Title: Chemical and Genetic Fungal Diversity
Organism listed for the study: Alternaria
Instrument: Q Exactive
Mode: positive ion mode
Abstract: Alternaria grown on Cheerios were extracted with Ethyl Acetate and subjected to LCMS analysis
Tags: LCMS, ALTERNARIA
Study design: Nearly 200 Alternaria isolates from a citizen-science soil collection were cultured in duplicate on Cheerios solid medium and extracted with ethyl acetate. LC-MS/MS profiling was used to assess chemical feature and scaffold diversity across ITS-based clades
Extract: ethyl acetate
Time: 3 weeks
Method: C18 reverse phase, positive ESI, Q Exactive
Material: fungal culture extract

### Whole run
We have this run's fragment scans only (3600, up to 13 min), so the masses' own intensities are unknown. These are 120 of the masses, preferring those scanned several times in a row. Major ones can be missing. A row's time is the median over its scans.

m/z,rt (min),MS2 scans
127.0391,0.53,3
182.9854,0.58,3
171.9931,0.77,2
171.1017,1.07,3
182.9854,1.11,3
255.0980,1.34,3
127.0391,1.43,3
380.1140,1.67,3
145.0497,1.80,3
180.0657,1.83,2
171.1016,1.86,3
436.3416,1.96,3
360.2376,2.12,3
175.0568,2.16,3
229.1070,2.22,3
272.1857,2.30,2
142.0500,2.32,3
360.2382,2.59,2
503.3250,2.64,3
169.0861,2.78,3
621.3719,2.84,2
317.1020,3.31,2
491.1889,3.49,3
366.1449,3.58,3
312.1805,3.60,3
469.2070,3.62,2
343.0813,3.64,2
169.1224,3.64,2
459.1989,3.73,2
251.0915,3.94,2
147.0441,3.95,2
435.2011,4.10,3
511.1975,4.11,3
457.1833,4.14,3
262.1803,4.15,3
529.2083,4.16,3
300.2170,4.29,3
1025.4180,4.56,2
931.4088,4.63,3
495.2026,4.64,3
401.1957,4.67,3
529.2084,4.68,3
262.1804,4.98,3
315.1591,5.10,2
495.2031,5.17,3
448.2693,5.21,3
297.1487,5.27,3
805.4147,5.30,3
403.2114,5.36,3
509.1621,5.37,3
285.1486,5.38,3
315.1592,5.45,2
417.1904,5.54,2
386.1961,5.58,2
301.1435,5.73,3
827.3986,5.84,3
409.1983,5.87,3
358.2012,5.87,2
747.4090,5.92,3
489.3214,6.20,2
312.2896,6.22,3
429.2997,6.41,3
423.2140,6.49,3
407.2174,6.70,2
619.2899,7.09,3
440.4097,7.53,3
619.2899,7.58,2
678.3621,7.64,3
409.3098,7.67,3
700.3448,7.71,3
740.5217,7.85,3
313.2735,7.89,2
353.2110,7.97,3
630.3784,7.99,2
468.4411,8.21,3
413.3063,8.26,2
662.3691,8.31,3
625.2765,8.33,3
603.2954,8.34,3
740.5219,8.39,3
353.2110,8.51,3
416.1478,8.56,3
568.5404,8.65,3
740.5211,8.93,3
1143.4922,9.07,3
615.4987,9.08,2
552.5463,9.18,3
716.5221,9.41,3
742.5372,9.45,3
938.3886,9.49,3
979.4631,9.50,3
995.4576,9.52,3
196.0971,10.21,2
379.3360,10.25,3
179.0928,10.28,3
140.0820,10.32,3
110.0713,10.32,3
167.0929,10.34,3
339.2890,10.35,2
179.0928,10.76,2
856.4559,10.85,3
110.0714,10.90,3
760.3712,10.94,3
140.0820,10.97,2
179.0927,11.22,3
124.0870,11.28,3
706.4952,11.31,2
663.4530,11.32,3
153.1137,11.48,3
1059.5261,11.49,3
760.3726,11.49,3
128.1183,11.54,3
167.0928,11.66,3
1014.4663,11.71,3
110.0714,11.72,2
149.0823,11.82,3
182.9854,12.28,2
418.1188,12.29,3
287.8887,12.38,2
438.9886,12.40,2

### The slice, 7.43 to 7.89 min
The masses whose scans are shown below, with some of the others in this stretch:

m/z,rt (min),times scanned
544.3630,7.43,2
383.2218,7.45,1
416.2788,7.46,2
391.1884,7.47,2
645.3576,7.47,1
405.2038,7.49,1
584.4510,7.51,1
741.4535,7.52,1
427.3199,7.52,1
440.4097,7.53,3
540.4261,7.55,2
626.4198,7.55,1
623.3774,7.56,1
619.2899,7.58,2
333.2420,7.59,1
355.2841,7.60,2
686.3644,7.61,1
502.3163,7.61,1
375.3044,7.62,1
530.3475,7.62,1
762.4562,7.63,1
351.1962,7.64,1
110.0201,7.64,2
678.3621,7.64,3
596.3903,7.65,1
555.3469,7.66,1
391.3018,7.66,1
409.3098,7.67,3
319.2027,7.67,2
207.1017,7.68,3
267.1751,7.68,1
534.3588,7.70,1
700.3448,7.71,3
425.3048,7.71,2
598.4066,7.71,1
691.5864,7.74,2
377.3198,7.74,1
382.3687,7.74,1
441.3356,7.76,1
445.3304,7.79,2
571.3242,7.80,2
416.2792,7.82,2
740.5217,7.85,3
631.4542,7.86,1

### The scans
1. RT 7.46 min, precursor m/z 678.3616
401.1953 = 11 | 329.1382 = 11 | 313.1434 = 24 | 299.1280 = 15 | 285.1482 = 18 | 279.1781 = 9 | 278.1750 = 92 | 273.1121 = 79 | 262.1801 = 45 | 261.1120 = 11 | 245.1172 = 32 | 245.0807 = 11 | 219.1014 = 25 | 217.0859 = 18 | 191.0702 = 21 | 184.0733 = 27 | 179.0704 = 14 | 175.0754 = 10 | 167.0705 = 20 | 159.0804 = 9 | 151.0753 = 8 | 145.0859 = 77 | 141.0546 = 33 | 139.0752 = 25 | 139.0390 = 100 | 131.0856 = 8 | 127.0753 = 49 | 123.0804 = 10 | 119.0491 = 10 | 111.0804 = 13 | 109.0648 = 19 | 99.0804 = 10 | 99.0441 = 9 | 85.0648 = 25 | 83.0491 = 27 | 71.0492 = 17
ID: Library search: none. Formula candidates: C32H57NO12P+, score 0.35. By mass alone: 145.0859 C7H13O3+, 141.0546 C7H9O3+, 139.0390 C7H7O3+, 131.0856 C10H11+, 127.0753 C7H11O2+, 123.0804 C8H11O+, 111.0804 C7H11O+, 109.0648 C7H9O+, 99.0804 C6H11O+, 99.0441 C5H7O2+, 85.0648 C5H9O+, 83.0491 C5H7O+, 71.0492 C4H7O+.

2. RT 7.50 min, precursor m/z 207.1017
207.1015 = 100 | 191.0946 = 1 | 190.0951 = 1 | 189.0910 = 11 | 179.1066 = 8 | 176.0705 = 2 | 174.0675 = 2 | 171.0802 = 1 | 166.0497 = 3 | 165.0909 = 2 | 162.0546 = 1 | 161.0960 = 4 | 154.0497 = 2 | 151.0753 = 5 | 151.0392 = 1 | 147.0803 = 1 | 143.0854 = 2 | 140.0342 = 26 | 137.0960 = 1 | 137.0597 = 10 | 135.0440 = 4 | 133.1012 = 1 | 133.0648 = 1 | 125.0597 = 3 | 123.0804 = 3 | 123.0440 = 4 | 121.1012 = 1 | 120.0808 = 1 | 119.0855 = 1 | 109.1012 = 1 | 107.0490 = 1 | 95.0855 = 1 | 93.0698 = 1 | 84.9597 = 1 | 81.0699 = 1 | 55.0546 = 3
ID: The ion is C12H15O3+.
Fragment ions: m/z 207.1015 C12H15O3+ precursor | m/z 189.0910 C12H13O2+ (loss of H2O) | m/z 179.1066 C11H15O2+ (loss of CO) | m/z 165.0909 C10H13O2+ (loss of C2H2O) | m/z 161.0960 C11H13O+ (loss of CH2O2) | m/z 151.0753 C9H11O2+ (loss of C3H4O) | m/z 147.0803 C10H11O+ (loss of C2H4O2) | m/z 143.0854 C11H11+ (loss of CH2O2 + H2O) | m/z 137.0960 C9H13O+ (loss of C3H2O2) | m/z 137.0597 C8H9O2+ (loss of C4H6O) | m/z 135.0440 C8H7O2+ (loss of C4H8O) | m/z 133.0648 C9H9O+ (loss of C3H6O2) | m/z 125.0597 C7H9O2+ (loss of C5H6O) | m/z 123.0804 C8H11O+ (loss of C4H4O2) | m/z 123.0440 C7H7O2+ (loss of C5H8O) | m/z 95.0855 C7H11+ | m/z 93.0698 C7H9+ | m/z 55.0546 C4H7+

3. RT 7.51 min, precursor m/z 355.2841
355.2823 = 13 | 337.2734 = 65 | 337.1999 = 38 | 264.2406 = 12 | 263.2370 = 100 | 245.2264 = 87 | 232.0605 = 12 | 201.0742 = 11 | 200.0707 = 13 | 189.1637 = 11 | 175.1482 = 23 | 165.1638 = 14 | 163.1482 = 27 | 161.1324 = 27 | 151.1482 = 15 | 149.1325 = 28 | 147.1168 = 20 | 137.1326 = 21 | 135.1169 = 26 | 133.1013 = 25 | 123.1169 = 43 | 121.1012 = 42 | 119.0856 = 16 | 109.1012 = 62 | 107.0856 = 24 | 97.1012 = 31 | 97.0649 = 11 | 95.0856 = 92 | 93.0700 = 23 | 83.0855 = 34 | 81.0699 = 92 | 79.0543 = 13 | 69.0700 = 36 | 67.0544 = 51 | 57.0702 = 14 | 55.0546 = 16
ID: Likely formula C21H38O4 ([M+H]+, ion C21H39O4+).
Fragment ions: m/z 355.2823 C21H39O4+ precursor | m/z 337.2734 C21H37O3+ (loss of H2O) | m/z 263.2370 C18H31O+ (loss of C3H8O3) | m/z 245.2264 C18H29+ | m/z 189.1637 C14H21+ | m/z 175.1482 C13H19+ | m/z 165.1638 C12H21+ | m/z 163.1482 C12H19+ | m/z 161.1324 C12H17+ | m/z 151.1482 C11H19+ | m/z 149.1325 C11H17+ | m/z 147.1168 C11H15+ | m/z 137.1326 C10H17+ | m/z 135.1169 C10H15+ | m/z 133.1013 C10H13+ | m/z 123.1169 C9H15+ | m/z 121.1012 C9H13+ | m/z 119.0856 C9H11+ | m/z 109.1012 C8H13+ | m/z 107.0856 C8H11+ | m/z 97.1012 C7H13+ | m/z 97.0649 C6H9O+ | m/z 95.0856 C7H11+ | m/z 93.0700 C7H9+ | m/z 83.0855 C6H11+ | m/z 81.0699 C6H9+ | m/z 79.0543 C6H7+ | m/z 69.0700 C5H9+ | m/z 67.0544 C5H7+ | m/z 57.0702 C4H9+ | m/z 55.0546 C4H7+

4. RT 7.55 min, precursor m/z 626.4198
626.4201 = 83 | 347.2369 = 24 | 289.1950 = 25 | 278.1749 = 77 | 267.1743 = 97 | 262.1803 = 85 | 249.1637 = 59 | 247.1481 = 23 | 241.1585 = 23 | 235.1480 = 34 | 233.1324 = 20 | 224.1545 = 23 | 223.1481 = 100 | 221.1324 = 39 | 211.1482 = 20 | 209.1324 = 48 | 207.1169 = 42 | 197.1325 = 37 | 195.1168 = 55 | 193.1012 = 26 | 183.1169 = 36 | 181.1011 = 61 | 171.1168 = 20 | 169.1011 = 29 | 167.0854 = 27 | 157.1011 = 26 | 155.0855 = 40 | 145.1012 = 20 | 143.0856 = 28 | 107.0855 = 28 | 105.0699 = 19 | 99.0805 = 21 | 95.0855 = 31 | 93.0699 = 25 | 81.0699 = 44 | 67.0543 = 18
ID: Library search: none. Formula candidates: C41H56NO4+, score 0.60. Under C41H56NO4+: fragment formulas: 347.2369 C25H31O+, 289.1950 C22H25+, 278.1749 C16H24NO3+, 267.1743 C19H23O+, 262.1803 C16H24NO2+, 249.1637 C19H21+, 247.1481 C19H19+, 241.1585 C17H21O+, 235.1480 C18H19+, 233.1324 C18H17+, 223.1481 C17H19+, 221.1324 C17H17+, 211.1482 C16H19+, 209.1324 C16H17+, 207.1169 C16H15+, 197.1325 C15H17+, 195.1168 C15H15+, 193.1012 C15H13+, 183.1169 C14H15+, 181.1011 C14H13+, 171.1168 C13H15+, 169.1011 C13H13+, 167.0854 C13H11+, 157.1011 C12H13+, 155.0855 C12H11+, 145.1012 C11H13+, 143.0856 C11H11+, 107.0855 C8H11+, 105.0699 C8H9+, 99.0805 C6H11O+, 95.0855 C7H11+, 93.0699 C7H9+, 81.0699 C6H9+, 67.0543 C5H7+.

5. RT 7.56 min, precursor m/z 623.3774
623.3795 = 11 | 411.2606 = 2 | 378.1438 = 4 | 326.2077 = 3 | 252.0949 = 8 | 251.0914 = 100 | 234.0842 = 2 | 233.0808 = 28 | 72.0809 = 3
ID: Likely formula C32H56O10 ([M+Na]+, ion C32H56NaO10+). This scan alone may not settle the call.
Fragment ions: m/z 623.3795 C32H56NaO10+ precursor | m/z 251.0914 C13H15O5+ | m/z 233.0808 C13H13O4+

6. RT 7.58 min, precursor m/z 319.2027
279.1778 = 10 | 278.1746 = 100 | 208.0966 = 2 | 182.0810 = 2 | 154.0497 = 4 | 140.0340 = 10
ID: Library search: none. Formula candidates: C18H27N2O3+, score 0.24. By mass alone: 140.0340 C6H6NO3+.

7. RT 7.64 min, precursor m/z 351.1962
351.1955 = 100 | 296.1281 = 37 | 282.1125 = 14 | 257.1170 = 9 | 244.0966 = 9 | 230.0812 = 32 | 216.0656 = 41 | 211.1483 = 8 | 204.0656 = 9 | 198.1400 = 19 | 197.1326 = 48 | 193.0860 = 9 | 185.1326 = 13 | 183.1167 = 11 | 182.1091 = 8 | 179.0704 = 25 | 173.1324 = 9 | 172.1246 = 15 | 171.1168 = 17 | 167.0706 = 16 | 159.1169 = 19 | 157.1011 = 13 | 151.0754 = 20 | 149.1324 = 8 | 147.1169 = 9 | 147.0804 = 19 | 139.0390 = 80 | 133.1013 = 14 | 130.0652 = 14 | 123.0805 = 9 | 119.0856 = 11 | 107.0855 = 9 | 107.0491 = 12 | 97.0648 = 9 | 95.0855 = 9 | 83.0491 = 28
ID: Tentative composition C23H27O3+.
Fragment ions: m/z 351.1955 C23H27O3+ precursor | m/z 257.1170 C16H17O3+ (loss of C7H10) | m/z 211.1483 C16H19+ | m/z 198.1400 C15H18+• | m/z 197.1326 C15H17+ | m/z 193.0860 C11H13O3+ | m/z 185.1326 C14H17+ | m/z 183.1167 C14H15+ | m/z 179.0704 C10H11O3+ | m/z 173.1324 C13H17+ | m/z 172.1246 C13H16+• | m/z 171.1168 C13H15+ | m/z 167.0706 C9H11O3+ | m/z 159.1169 C12H15+ | m/z 157.1011 C12H13+ | m/z 151.0754 C9H11O2+ | m/z 149.1324 C11H17+ | m/z 147.1169 C11H15+ | m/z 147.0804 C10H11O+ | m/z 139.0390 C7H7O3+ | m/z 133.1013 C10H13+ | m/z 123.0805 C8H11O+ | m/z 119.0856 C9H11+ | m/z 107.0855 C8H11+ | m/z 107.0491 C7H7O+ | m/z 97.0648 C6H9O+ | m/z 95.0855 C7H11+ | m/z 83.0491 C5H7O+

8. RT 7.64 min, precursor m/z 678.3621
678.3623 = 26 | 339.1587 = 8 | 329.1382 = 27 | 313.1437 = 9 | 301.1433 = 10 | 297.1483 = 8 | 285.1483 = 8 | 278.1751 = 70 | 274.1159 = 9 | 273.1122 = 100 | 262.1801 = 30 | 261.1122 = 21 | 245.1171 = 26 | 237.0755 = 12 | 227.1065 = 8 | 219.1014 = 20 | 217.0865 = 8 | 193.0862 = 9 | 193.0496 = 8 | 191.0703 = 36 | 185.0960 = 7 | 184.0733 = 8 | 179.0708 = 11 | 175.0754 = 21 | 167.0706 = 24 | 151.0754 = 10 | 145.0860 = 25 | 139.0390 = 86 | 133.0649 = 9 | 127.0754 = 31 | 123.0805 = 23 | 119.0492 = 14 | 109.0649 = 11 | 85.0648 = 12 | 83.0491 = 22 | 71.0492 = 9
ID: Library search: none. Formula candidates: C32H57NO12P+, score 0.29. By mass alone: 167.0706 C9H11O3+, 145.0860 C7H13O3+, 139.0390 C7H7O3+, 127.0754 C7H11O2+, 123.0805 C8H11O+, 109.0649 C7H9O+, 85.0648 C5H9O+, 83.0491 C5H7O+, 71.0492 C4H7O+.

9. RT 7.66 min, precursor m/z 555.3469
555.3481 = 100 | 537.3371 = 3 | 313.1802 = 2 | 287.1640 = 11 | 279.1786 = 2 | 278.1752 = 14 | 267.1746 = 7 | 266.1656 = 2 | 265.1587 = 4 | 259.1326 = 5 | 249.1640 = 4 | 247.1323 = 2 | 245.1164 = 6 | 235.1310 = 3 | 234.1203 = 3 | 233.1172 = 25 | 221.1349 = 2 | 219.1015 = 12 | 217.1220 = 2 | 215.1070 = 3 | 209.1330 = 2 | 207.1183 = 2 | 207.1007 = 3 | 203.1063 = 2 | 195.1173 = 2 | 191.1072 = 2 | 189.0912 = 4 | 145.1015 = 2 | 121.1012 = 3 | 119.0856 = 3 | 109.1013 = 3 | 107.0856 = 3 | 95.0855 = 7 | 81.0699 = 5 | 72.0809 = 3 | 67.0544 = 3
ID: The ion at 278.1752 would be the monomer if this is a proton-bound dimer. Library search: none. Formula candidates: C29H51N2O6S+, score 0.52; C25H51N2O11+, score 0.11. If right, neutral C29H50N2O6S, [M+H]+. Under C29H51N2O6S+: peaks explained: 537.3371 C29H49N2O5S+, 313.1802 C12H29N2O5S+, 287.1640 C18H23O3+, 278.1752 C16H24NO3+, 259.1326 C16H19O3+, 247.1323 C15H19O3+, 245.1164 C15H17O3+, 233.1172 C14H17O3+, 219.1015 C13H15O3+, 217.1220 C14H17O2+, 215.1070 C14H15O2+, 209.1330 C16H17+, 207.1007 C12H15O3+, 203.1063 C13H15O2+, 195.1173 C15H15+, 191.1072 C12H15O2+, 189.0912 C12H13O2+, 145.1015 C11H13+, 121.1012 C9H13+, 119.0856 C9H11+, 109.1013 C8H13+, 107.0856 C8H11+, 95.0855 C7H11+, 81.0699 C6H9+, 72.0809 C4H10N+, 67.0544 C5H7+. Mass differences fit H2O to 537.3371.

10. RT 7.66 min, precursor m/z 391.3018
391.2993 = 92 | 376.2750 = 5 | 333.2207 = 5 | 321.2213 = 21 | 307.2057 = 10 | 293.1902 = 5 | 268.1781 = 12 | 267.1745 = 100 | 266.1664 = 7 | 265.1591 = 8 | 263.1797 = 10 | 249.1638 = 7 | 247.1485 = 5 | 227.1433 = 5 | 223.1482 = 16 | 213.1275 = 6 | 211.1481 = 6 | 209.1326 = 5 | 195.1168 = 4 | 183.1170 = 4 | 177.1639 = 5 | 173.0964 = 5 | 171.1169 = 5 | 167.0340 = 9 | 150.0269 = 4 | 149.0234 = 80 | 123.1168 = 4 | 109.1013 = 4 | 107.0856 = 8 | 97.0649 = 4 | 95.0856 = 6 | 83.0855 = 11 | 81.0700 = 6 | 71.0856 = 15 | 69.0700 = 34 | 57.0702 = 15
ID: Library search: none. Formula: undetermined. By mass alone: 107.0856 C8H11+, 95.0856 C7H11+, 83.0855 C6H11+, 81.0700 C6H9+, 71.0856 C5H11+, 69.0700 C5H9+, 57.0702 C4H9+.

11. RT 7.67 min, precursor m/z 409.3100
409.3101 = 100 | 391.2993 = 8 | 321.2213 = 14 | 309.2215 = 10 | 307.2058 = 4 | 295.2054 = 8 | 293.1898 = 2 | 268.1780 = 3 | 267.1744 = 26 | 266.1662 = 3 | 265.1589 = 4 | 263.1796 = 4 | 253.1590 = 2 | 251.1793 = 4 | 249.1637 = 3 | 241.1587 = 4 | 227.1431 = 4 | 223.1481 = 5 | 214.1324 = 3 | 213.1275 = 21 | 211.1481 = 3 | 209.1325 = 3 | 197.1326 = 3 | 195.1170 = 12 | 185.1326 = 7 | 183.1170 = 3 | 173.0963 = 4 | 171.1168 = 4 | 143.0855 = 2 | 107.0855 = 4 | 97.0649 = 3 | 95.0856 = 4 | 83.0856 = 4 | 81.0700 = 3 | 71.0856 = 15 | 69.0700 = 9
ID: Tentative composition C28H41O2+. This scan alone may not settle the call.
Fragment ions: m/z 409.3101 C28H41O2+ precursor | m/z 391.2993 C28H39O+ (loss of H2O) | m/z 321.2213 C23H29O+ (loss of C5H12O) | m/z 309.2215 C22H29O+ | m/z 307.2058 C22H27O+ | m/z 295.2054 C21H27O+ | m/z 293.1898 C21H25O+ | m/z 267.1744 C19H23O+ | m/z 266.1662 C19H22O+• | m/z 265.1589 C19H21O+ | m/z 263.1796 C20H23+ | m/z 253.1590 C18H21O+ | m/z 251.1793 C19H23+ | m/z 249.1637 C19H21+ | m/z 241.1587 C17H21O+ | m/z 227.1431 C16H19O+ | m/z 223.1481 C17H19+ | m/z 213.1275 C15H17O+ | m/z 211.1481 C16H19+ | m/z 209.1325 C16H17+ | m/z 197.1326 C15H17+ | m/z 195.1170 C15H15+ | m/z 185.1326 C14H17+ | m/z 183.1170 C14H15+ | m/z 173.0963 C12H13O+ | m/z 171.1168 C13H15+ | m/z 143.0855 C11H11+ | m/z 107.0855 C8H11+ | m/z 97.0649 C6H9O+ | m/z 95.0856 C7H11+ | m/z 83.0856 C6H11+ | m/z 81.0700 C6H9+ | m/z 71.0856 C5H11+ | m/z 69.0700 C5H9+

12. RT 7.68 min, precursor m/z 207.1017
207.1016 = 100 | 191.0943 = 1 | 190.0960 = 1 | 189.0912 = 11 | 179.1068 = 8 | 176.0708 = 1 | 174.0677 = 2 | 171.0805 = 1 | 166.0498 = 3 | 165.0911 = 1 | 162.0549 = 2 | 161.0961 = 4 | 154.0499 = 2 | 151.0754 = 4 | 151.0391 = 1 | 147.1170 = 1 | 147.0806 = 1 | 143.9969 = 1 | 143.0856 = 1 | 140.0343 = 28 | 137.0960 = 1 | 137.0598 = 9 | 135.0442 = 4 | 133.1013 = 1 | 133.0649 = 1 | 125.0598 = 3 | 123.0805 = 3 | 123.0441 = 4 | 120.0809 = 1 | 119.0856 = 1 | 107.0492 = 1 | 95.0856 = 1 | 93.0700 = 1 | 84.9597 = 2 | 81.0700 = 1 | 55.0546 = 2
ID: The ion is C12H15O3+.
Fragment ions: m/z 207.1016 C12H15O3+ precursor | m/z 189.0912 C12H13O2+ (loss of H2O) | m/z 179.1068 C11H15O2+ (loss of CO) | m/z 165.0911 C10H13O2+ (loss of C2H2O) | m/z 161.0961 C11H13O+ (loss of CH2O2) | m/z 151.0754 C9H11O2+ (loss of C3H4O) | m/z 151.0391 C8H7O3+ (loss of C4H8) | m/z 147.0806 C10H11O+ (loss of C2H4O2) | m/z 143.0856 C11H11+ (loss of CH2O2 + H2O) | m/z 137.0598 C8H9O2+ (loss of C4H6O) | m/z 135.0442 C8H7O2+ (loss of C4H8O) | m/z 133.0649 C9H9O+ (loss of C3H6O2) | m/z 125.0598 C7H9O2+ (loss of C5H6O) | m/z 123.0805 C8H11O+ (loss of C4H4O2) | m/z 123.0441 C7H7O2+ (loss of C5H8O) | m/z 55.0546 C4H7+

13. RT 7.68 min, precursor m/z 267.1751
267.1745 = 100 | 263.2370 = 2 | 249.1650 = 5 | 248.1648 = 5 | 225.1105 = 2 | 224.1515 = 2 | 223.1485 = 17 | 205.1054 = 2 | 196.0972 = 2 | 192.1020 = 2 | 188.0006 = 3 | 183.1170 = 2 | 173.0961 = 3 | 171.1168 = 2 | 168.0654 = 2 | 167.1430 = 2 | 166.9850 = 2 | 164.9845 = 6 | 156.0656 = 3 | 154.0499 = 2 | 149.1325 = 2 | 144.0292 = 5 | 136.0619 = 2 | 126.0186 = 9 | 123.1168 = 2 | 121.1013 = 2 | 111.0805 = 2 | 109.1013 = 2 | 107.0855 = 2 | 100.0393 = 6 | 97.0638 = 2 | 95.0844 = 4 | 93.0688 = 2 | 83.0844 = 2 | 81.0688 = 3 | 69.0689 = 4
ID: The ion is C19H23O+. This scan alone may not settle the call.

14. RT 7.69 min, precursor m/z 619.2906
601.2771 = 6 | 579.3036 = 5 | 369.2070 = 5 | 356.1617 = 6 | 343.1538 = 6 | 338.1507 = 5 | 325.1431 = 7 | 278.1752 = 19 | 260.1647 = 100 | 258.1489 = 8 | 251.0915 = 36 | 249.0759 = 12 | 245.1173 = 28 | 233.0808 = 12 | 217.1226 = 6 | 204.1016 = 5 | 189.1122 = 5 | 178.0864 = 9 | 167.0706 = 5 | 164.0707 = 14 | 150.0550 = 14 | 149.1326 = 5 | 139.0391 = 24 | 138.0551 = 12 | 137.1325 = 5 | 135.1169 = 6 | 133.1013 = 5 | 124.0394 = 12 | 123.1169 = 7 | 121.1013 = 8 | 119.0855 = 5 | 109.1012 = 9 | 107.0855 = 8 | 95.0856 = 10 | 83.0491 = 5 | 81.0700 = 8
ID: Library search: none. Formula: undetermined. By mass alone: 149.1326 C11H17+, 139.0391 C7H7O3+, 138.0551 C7H8NO2+, 135.1169 C10H15+, 133.1013 C10H13+, 124.0394 C6H6NO2+, 123.1169 C9H15+, 121.1013 C9H13+, 109.1012 C8H13+, 107.0855 C8H11+, 95.0856 C7H11+, 81.0700 C6H9+.

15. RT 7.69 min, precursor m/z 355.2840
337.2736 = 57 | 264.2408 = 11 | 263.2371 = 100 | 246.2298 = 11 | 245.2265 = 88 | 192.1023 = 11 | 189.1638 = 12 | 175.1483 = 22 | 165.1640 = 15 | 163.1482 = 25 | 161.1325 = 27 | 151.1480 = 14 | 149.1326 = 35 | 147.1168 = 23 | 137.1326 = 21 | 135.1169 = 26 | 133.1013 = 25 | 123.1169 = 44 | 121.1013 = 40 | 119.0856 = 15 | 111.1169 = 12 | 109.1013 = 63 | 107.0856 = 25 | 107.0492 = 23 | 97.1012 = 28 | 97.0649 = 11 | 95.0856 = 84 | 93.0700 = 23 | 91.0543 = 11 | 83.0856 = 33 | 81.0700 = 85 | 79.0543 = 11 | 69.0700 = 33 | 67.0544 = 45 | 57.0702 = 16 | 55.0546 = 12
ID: Likely formula C21H38O4 ([M+H]+, ion C21H39O4+).
Fragment ions: m/z 337.2736 C21H37O3+ (loss of H2O) | m/z 263.2371 C18H31O+ (loss of C3H8O3) | m/z 245.2265 C18H29+ | m/z 189.1638 C14H21+ | m/z 175.1483 C13H19+ | m/z 165.1640 C12H21+ | m/z 163.1482 C12H19+ | m/z 161.1325 C12H17+ | m/z 151.1480 C11H19+ | m/z 149.1326 C11H17+ | m/z 147.1168 C11H15+ | m/z 137.1326 C10H17+ | m/z 135.1169 C10H15+ | m/z 133.1013 C10H13+ | m/z 123.1169 C9H15+ | m/z 121.1013 C9H13+ | m/z 119.0856 C9H11+ | m/z 111.1169 C8H15+ | m/z 109.1013 C8H13+ | m/z 107.0856 C8H11+ | m/z 107.0492 C7H7O+ | m/z 97.1012 C7H13+ | m/z 97.0649 C6H9O+ | m/z 95.0856 C7H11+ | m/z 93.0700 C7H9+ | m/z 91.0543 C7H7+ | m/z 83.0856 C6H11+ | m/z 81.0700 C6H9+ | m/z 79.0543 C6H7+ | m/z 69.0700 C5H9+ | m/z 67.0544 C5H7+ | m/z 57.0702 C4H9+ | m/z 55.0546 C4H7+

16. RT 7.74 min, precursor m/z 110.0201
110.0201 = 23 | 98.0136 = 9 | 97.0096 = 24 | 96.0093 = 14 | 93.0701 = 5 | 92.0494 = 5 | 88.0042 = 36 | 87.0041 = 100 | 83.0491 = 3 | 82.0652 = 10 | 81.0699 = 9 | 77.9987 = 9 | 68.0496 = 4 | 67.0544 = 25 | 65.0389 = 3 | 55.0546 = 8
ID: Likely inorganic or metal-containing ion. This scan alone may not settle the call.

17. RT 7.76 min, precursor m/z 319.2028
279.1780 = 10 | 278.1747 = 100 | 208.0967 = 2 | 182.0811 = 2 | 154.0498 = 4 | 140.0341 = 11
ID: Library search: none. Formula candidates: C18H27N2O3+, score 0.27. By mass alone: 140.0341 C6H6NO3+.

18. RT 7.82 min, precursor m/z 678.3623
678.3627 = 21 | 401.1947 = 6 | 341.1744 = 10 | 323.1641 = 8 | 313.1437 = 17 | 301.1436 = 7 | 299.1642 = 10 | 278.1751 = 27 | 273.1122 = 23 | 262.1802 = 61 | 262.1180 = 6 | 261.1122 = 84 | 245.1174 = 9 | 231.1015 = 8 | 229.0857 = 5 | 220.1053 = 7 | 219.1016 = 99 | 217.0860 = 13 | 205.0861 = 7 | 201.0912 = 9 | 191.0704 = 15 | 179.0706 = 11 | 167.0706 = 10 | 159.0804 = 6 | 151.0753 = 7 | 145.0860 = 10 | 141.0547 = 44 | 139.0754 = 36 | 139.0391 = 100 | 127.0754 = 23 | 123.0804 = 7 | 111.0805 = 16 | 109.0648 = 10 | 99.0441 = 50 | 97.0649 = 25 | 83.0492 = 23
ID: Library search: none. Formula candidates: C39H52NO9+, score 0.10. By mass alone: 167.0706 C9H11O3+, 145.0860 C7H13O3+, 141.0547 C7H9O3+, 139.0391 C7H7O3+, 127.0754 C7H11O2+, 123.0804 C8H11O+, 111.0805 C7H11O+, 109.0648 C7H9O+, 99.0441 C5H7O2+, 97.0649 C6H9O+, 83.0492 C5H7O+.

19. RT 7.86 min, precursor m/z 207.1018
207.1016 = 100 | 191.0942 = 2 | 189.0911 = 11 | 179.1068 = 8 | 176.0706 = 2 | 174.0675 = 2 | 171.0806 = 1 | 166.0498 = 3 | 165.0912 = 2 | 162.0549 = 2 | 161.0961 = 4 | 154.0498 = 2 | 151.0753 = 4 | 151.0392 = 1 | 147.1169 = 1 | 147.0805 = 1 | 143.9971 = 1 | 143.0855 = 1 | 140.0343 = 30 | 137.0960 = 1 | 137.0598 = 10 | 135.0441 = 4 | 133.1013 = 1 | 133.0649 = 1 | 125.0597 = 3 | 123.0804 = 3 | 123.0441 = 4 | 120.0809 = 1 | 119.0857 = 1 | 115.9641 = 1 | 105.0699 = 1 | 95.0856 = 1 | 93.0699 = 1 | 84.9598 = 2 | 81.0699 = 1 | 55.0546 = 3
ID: The ion is C12H15O3+.
Fragment ions: m/z 207.1016 C12H15O3+ precursor | m/z 189.0911 C12H13O2+ (loss of H2O) | m/z 179.1068 C11H15O2+ (loss of CO) | m/z 165.0912 C10H13O2+ (loss of C2H2O) | m/z 161.0961 C11H13O+ (loss of CH2O2) | m/z 151.0753 C9H11O2+ (loss of C3H4O) | m/z 137.0960 C9H13O+ (loss of C3H2O2) | m/z 137.0598 C8H9O2+ (loss of C4H6O) | m/z 135.0441 C8H7O2+ (loss of C4H8O) | m/z 133.0649 C9H9O+ (loss of C3H6O2) | m/z 125.0597 C7H9O2+ (loss of C5H6O) | m/z 123.0804 C8H11O+ (loss of C4H4O2) | m/z 123.0441 C7H7O2+ (loss of C5H8O) | m/z 55.0546 C4H7+

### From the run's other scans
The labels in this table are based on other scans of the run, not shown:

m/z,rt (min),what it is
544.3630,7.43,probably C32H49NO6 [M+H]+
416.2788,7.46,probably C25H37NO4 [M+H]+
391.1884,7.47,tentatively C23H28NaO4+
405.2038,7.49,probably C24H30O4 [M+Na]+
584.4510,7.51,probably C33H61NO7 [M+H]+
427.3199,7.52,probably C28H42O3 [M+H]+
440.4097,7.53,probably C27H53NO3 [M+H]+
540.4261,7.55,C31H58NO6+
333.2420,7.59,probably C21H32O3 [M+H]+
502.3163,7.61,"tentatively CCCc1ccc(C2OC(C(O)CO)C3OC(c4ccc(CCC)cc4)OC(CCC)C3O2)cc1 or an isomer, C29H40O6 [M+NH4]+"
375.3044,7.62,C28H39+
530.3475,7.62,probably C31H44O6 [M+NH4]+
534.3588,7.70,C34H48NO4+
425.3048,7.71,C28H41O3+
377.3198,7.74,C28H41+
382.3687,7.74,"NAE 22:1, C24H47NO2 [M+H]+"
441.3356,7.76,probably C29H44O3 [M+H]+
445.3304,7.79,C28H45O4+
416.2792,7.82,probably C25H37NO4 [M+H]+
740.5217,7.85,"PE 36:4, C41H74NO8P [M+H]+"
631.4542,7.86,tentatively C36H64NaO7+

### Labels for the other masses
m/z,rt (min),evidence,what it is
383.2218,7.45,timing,probably [M+H]+ of the molecule that gives 405.2038 (C24H30O4)
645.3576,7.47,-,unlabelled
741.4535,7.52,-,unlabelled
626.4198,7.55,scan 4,unlabelled
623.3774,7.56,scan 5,probably C32H56O10 [M+Na]+
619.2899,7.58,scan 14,unlabelled
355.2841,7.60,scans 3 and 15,probably C21H38O4 [M+H]+
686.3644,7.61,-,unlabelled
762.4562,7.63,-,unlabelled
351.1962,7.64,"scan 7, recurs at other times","tentatively C23H27O3+ (perhaps background, or a peak's tail)"
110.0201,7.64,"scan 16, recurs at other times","probably an inorganic or metal-containing ion (perhaps background, or a peak's tail)"
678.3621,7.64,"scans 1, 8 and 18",unlabelled
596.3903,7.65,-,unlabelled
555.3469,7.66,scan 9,unlabelled
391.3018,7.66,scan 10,unlabelled
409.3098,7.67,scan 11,tentatively C28H41O2+
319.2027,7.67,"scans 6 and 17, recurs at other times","unlabelled (perhaps background, or a peak's tail)"
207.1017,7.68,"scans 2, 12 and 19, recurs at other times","C12H15O3+ (perhaps background, or a peak's tail)"
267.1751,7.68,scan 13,probably C19H23O+
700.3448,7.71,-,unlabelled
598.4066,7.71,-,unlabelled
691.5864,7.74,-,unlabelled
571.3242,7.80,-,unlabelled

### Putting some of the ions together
- At 7.49 min, 2 masses probably come from one molecule, C24H30O4: 405.2038 [M+Na]+ and 383.2218 [M+H]+.